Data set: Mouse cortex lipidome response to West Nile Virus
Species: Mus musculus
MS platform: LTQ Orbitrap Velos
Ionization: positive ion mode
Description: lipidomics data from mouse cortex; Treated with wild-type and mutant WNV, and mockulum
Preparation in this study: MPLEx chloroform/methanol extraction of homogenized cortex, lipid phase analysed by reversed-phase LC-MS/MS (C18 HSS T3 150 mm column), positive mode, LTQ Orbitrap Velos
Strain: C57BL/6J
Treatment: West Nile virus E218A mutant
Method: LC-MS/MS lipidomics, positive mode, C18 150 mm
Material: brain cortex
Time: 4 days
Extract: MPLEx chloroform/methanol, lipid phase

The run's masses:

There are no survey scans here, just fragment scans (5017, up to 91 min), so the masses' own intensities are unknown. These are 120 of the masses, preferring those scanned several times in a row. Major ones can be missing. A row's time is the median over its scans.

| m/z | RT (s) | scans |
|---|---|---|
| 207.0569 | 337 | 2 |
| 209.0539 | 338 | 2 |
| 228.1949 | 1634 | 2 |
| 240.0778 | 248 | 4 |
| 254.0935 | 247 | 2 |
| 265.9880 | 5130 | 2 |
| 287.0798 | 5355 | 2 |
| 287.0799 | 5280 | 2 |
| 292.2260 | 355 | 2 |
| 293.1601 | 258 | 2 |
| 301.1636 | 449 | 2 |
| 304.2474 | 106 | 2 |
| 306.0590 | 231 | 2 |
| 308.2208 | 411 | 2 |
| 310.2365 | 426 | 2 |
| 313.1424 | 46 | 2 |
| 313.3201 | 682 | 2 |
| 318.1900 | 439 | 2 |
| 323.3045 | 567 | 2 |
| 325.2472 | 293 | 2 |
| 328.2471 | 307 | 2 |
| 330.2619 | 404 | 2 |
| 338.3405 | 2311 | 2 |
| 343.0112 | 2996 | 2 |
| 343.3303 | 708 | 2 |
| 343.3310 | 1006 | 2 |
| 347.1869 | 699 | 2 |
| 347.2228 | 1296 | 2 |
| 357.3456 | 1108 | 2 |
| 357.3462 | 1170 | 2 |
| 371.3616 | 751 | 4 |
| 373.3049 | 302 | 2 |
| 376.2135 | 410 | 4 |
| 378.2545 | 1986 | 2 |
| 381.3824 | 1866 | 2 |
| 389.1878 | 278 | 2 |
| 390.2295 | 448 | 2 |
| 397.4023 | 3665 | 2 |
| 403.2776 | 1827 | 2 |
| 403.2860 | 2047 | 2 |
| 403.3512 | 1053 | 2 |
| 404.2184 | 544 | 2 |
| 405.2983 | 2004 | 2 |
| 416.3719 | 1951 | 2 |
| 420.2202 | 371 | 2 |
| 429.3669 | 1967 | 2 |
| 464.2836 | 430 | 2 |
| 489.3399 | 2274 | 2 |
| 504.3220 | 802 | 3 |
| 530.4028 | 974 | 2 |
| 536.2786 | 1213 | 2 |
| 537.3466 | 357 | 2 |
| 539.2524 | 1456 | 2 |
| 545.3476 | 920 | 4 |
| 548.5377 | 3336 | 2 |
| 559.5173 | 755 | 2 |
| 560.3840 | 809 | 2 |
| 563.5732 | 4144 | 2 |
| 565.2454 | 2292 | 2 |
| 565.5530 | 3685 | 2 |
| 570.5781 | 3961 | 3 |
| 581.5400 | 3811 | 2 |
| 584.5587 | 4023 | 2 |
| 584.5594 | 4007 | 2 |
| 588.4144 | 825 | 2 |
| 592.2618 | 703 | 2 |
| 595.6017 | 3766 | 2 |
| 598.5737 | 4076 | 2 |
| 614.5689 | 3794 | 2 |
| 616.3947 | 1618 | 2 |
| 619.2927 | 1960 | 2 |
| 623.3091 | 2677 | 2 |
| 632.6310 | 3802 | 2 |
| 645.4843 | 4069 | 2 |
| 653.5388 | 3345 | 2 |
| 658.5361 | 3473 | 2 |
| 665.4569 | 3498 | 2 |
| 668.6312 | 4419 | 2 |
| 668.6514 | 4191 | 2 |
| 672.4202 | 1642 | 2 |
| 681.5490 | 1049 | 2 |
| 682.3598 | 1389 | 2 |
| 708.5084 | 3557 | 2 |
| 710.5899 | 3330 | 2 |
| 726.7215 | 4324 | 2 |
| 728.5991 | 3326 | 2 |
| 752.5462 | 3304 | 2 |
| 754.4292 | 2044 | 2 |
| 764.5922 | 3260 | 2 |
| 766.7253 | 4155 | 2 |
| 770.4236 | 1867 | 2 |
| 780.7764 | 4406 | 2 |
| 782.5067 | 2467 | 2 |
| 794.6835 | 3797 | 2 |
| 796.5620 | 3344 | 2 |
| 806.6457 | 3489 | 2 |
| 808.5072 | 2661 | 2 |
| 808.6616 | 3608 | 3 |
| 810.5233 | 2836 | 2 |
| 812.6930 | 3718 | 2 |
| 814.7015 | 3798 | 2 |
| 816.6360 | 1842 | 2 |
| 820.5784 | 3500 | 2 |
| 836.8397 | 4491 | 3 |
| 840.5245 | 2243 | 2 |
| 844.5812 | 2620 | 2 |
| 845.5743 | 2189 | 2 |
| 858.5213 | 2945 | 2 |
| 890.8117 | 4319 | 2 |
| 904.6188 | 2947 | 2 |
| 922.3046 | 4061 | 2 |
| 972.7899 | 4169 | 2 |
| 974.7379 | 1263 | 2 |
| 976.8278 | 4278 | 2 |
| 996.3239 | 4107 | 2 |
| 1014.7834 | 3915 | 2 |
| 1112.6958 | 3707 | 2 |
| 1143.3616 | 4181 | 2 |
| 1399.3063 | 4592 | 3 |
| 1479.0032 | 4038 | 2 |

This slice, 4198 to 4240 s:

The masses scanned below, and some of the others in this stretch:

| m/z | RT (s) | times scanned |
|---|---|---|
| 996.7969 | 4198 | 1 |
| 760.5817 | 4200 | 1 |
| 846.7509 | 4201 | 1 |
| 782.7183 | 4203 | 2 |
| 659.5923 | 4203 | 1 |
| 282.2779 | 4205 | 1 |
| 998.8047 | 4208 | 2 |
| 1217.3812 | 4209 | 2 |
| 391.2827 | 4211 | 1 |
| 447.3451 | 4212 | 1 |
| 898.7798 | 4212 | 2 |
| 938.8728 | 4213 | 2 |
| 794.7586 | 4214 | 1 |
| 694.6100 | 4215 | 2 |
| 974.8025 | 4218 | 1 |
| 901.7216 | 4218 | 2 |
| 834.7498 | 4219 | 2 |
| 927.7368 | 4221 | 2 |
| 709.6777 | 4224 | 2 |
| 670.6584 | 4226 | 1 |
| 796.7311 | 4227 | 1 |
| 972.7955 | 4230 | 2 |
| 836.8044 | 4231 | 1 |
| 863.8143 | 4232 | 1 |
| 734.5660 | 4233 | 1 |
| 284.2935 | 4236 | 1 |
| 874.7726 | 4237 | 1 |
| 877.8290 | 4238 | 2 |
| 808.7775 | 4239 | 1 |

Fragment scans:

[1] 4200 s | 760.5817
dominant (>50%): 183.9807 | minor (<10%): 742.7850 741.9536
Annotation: Ion formula C42H83NO8P+; adduct and structure open. This scan alone may not settle the call.

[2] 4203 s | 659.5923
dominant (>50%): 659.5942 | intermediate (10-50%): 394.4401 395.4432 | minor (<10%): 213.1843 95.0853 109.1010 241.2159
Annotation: Tentative composition C41H80NaO4+. Another ion of the same compound would help confirm this.

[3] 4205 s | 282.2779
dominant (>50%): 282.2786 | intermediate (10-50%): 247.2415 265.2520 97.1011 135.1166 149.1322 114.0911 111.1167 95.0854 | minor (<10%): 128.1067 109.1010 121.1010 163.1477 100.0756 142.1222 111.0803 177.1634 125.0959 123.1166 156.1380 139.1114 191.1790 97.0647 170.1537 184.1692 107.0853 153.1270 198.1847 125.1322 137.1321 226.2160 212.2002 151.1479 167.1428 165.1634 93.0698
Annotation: Tentatively the lipid FA 18:1 amide (C18H35NO, [M+H]+).
Peaks:
- m/z 93.0698 C7H9+
- m/z 95.0854 C7H11+
- m/z 97.0647 C6H9O+
- m/z 97.1011 C7H13+
- m/z 100.0756 C5H10NO+
- m/z 107.0853 C8H11+
- m/z 109.1010 C8H13+
- m/z 111.0803 C7H11O+
- m/z 111.1167 C8H15+
- m/z 114.0911 C6H12NO+
- m/z 121.1010 C9H13+
- m/z 123.1166 C9H15+
- m/z 125.0959 C8H13O+
- m/z 125.1322 C9H17+
- m/z 128.1067 C7H14NO+
- m/z 135.1166 C10H15+
- m/z 137.1321 C10H17+
- m/z 139.1114 C9H15O+
- m/z 142.1222 C8H16NO+
- m/z 149.1322 C11H17+
- m/z 151.1479 C11H19+
- m/z 153.1270 C10H17O+
- m/z 156.1380 C9H18NO+
- m/z 165.1634 C12H21+
- m/z 167.1428 C11H19O+
- m/z 170.1537 C10H20NO+
- m/z 184.1692 C11H22NO+ (C7H14 lost)
- m/z 198.1847 C12H24NO+ (C6H12 lost)
- m/z 212.2002 C13H26NO+ (C5H10 lost)
- m/z 226.2160 C14H28NO+ (C4H8 lost)
- m/z 247.2415 C18H31+ (H2O + NH3 lost)
- m/z 265.2520 C18H33O+ (NH3 lost)
- m/z 282.2786 C18H36NO+ precursor

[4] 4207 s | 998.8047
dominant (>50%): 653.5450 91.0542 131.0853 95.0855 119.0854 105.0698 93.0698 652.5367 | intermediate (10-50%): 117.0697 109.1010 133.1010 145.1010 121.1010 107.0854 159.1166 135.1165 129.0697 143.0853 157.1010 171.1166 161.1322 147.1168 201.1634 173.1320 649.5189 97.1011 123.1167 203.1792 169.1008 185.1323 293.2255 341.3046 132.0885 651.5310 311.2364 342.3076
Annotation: By mass alone: 173.1320 C13H17+, 171.1166 C13H15+, 169.1008 C13H13+, 161.1322 C12H17+, 159.1166 C12H15+, 157.1010 C12H13+, 147.1168 C11H15+, 145.1010 C11H13+, 143.0853 C11H11+, 135.1165 C10H15+, 133.1010 C10H13+, 131.0853 C10H11+, 129.0697 C10H9+, 123.1167 C9H15+, 121.1010 C9H13+, 119.0854 C9H11+, 117.0697 C9H9+, 109.1010 C8H13+, 107.0854 C8H11+, 105.0698 C8H9+, 97.1011 C7H13+, 95.0855 C7H11+, 93.0698 C7H9+, 91.0542 C7H7+.

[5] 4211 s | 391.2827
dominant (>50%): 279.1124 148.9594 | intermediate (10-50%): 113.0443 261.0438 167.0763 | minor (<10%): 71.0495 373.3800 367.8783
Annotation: Tentative composition C24H39O4+. This scan alone may not settle the call. Much of the strong signal is not assigned to this ion.

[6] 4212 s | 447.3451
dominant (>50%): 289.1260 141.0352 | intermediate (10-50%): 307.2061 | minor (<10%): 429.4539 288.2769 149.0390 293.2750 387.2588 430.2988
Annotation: Tentative composition C28H47O4+. This scan alone may not settle the call. Much of the strong signal is not assigned to this ion.

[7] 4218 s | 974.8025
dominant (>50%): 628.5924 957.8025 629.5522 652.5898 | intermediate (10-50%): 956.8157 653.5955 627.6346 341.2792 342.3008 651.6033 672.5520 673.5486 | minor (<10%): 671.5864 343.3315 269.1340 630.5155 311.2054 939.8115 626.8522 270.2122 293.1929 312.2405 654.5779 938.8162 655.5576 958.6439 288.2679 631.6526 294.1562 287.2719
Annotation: Tentative composition C63H106NO6+. What was isolated is the M+2 isotope of that ion.

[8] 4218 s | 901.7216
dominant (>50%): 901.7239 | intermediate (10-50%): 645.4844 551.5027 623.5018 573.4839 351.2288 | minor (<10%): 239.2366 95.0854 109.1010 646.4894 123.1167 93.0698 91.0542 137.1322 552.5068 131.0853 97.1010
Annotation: Tentative composition C57H98NaO6+.
Peaks:
- m/z 95.0854 C7H11+
- m/z 109.1010 C8H13+
- m/z 239.2366 C16H31O+
- m/z 351.2288 C22H32NaO2+
- m/z 551.5027 C35H67O4+
- m/z 573.4839 C35H66NaO4+
- m/z 645.4844 C41H66NaO4+
- m/z 901.7239 C57H98NaO6+ precursor

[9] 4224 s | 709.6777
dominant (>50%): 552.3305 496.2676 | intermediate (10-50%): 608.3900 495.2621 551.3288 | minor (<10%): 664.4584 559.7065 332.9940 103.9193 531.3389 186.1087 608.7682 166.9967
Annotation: Tentative composition C44H89N2O4+. Another ion of the same compound would help confirm this. Much of the strong signal is not assigned to this ion.

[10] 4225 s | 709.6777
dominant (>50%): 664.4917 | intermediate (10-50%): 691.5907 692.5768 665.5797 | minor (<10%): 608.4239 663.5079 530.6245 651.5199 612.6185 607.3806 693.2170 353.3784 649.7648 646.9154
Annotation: Tentative composition C44H89N2O4+. Another ion of the same compound would help confirm this. Much of the strong signal is not assigned to this ion.

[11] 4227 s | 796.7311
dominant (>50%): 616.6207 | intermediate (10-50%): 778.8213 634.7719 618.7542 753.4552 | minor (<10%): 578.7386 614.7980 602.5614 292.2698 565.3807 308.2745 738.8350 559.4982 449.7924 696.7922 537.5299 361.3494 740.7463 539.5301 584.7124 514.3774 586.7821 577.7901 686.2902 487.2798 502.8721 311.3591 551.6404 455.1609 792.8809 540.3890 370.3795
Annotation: Tentative composition C49H98NO6+. This scan alone may not settle the call.

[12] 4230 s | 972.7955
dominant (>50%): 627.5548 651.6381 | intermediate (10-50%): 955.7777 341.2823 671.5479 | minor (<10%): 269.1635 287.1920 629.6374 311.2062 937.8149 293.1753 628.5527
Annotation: Tentative composition C63H106NO6+.
Peaks:
- m/z 341.2823 C24H37O+
- m/z 627.5548 C38H75O6+
- m/z 671.5479 C42H73NO5+•
- m/z 955.7777 C63H103O6+ (NH3 lost)

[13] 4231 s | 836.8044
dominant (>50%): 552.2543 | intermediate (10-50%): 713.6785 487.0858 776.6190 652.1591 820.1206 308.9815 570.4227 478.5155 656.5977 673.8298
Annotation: Tentative composition C53H106NO5+. This scan alone may not settle the call.

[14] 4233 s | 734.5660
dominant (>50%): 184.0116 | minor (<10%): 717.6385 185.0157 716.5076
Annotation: Ion formula C40H81NO8P+; adduct and structure open. This scan alone may not settle the call.

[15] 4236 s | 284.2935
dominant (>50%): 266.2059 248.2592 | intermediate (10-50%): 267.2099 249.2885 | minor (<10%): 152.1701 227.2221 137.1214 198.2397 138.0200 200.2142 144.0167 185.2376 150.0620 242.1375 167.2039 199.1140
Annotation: Tentative composition C18H38NO+.

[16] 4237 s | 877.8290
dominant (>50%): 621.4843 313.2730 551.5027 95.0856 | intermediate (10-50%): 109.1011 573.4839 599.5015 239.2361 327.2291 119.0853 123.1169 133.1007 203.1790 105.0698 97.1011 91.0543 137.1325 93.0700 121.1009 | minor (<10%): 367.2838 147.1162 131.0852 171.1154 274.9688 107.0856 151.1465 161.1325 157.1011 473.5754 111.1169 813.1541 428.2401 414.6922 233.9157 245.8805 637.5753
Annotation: Tentative composition C55H109N2O5+. Another ion of the same compound would help confirm this.
Peaks:
- m/z 91.0543 C7H7+
- m/z 93.0700 C7H9+
- m/z 95.0856 C7H11+
- m/z 97.1011 C7H13+
- m/z 105.0698 C8H9+
- m/z 107.0856 C8H11+
- m/z 109.1011 C8H13+
- m/z 111.1169 C8H15+
- m/z 119.0853 C9H11+
- m/z 121.1009 C9H13+
- m/z 123.1169 C9H15+
- m/z 131.0852 C10H11+
- m/z 133.1007 C10H13+
- m/z 137.1325 C10H17+
- m/z 147.1162 C11H15+
- m/z 157.1011 C12H13+
- m/z 161.1325 C12H17+
- m/z 203.1790 C15H23+
- m/z 239.2361 C16H31O+
- m/z 313.2730 C19H37O3+
- m/z 367.2838 C22H39O4+
- m/z 551.5027 C35H67O4+
- m/z 637.5753 C40H77O5+

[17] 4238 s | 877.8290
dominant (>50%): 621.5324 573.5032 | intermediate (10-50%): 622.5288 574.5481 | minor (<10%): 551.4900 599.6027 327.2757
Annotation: Tentative composition C55H109N2O5+. Another ion of the same compound would help confirm this.
Peaks:
- m/z 621.5324 C38H71NO5+•

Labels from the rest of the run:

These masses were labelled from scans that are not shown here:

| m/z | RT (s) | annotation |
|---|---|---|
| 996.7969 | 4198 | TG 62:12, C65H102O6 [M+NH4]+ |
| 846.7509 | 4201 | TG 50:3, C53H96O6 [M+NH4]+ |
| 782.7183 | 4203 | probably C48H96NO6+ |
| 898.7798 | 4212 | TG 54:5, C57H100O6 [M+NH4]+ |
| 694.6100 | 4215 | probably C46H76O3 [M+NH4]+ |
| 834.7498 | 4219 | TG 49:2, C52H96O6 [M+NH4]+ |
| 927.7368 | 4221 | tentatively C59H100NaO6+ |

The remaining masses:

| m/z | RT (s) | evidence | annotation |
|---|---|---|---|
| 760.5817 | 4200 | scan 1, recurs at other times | probably C42H83NO8P+ (perhaps background, or a peak's tail) |
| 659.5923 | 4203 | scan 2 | tentatively C41H80NaO4+ |
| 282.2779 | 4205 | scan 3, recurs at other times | tentatively FA 18:1 amide, C18H35NO [M+H]+, usually a lab contaminant (perhaps background, or a peak's tail) |
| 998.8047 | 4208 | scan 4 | unknown |
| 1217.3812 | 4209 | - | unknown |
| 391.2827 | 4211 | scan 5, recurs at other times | tentatively C24H39O4+ (the spectrum may be mixed) (perhaps background, or a peak's tail) |
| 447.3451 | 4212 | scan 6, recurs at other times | tentatively C28H47O4+ (the spectrum may be mixed) (perhaps background, or a peak's tail) |
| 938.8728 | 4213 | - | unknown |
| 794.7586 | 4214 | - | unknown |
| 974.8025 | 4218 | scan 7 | perhaps an isotope peak of C63H106NO6+ |
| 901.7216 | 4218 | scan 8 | tentatively C57H98NaO6+ |
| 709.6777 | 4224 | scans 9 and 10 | tentatively C44H89N2O4+ (the spectrum may be mixed) |
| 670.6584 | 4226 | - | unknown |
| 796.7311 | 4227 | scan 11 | tentatively C49H98NO6+ |
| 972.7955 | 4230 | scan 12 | tentatively C63H106NO6+ |
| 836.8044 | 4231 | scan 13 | tentatively C53H106NO5+ |
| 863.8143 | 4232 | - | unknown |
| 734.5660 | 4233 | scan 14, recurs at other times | probably C40H81NO8P+ (perhaps background, or a peak's tail) |
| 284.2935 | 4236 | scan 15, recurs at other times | tentatively C18H38NO+ (perhaps background, or a peak's tail) |
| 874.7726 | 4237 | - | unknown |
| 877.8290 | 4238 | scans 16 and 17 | tentatively C55H109N2O5+ |
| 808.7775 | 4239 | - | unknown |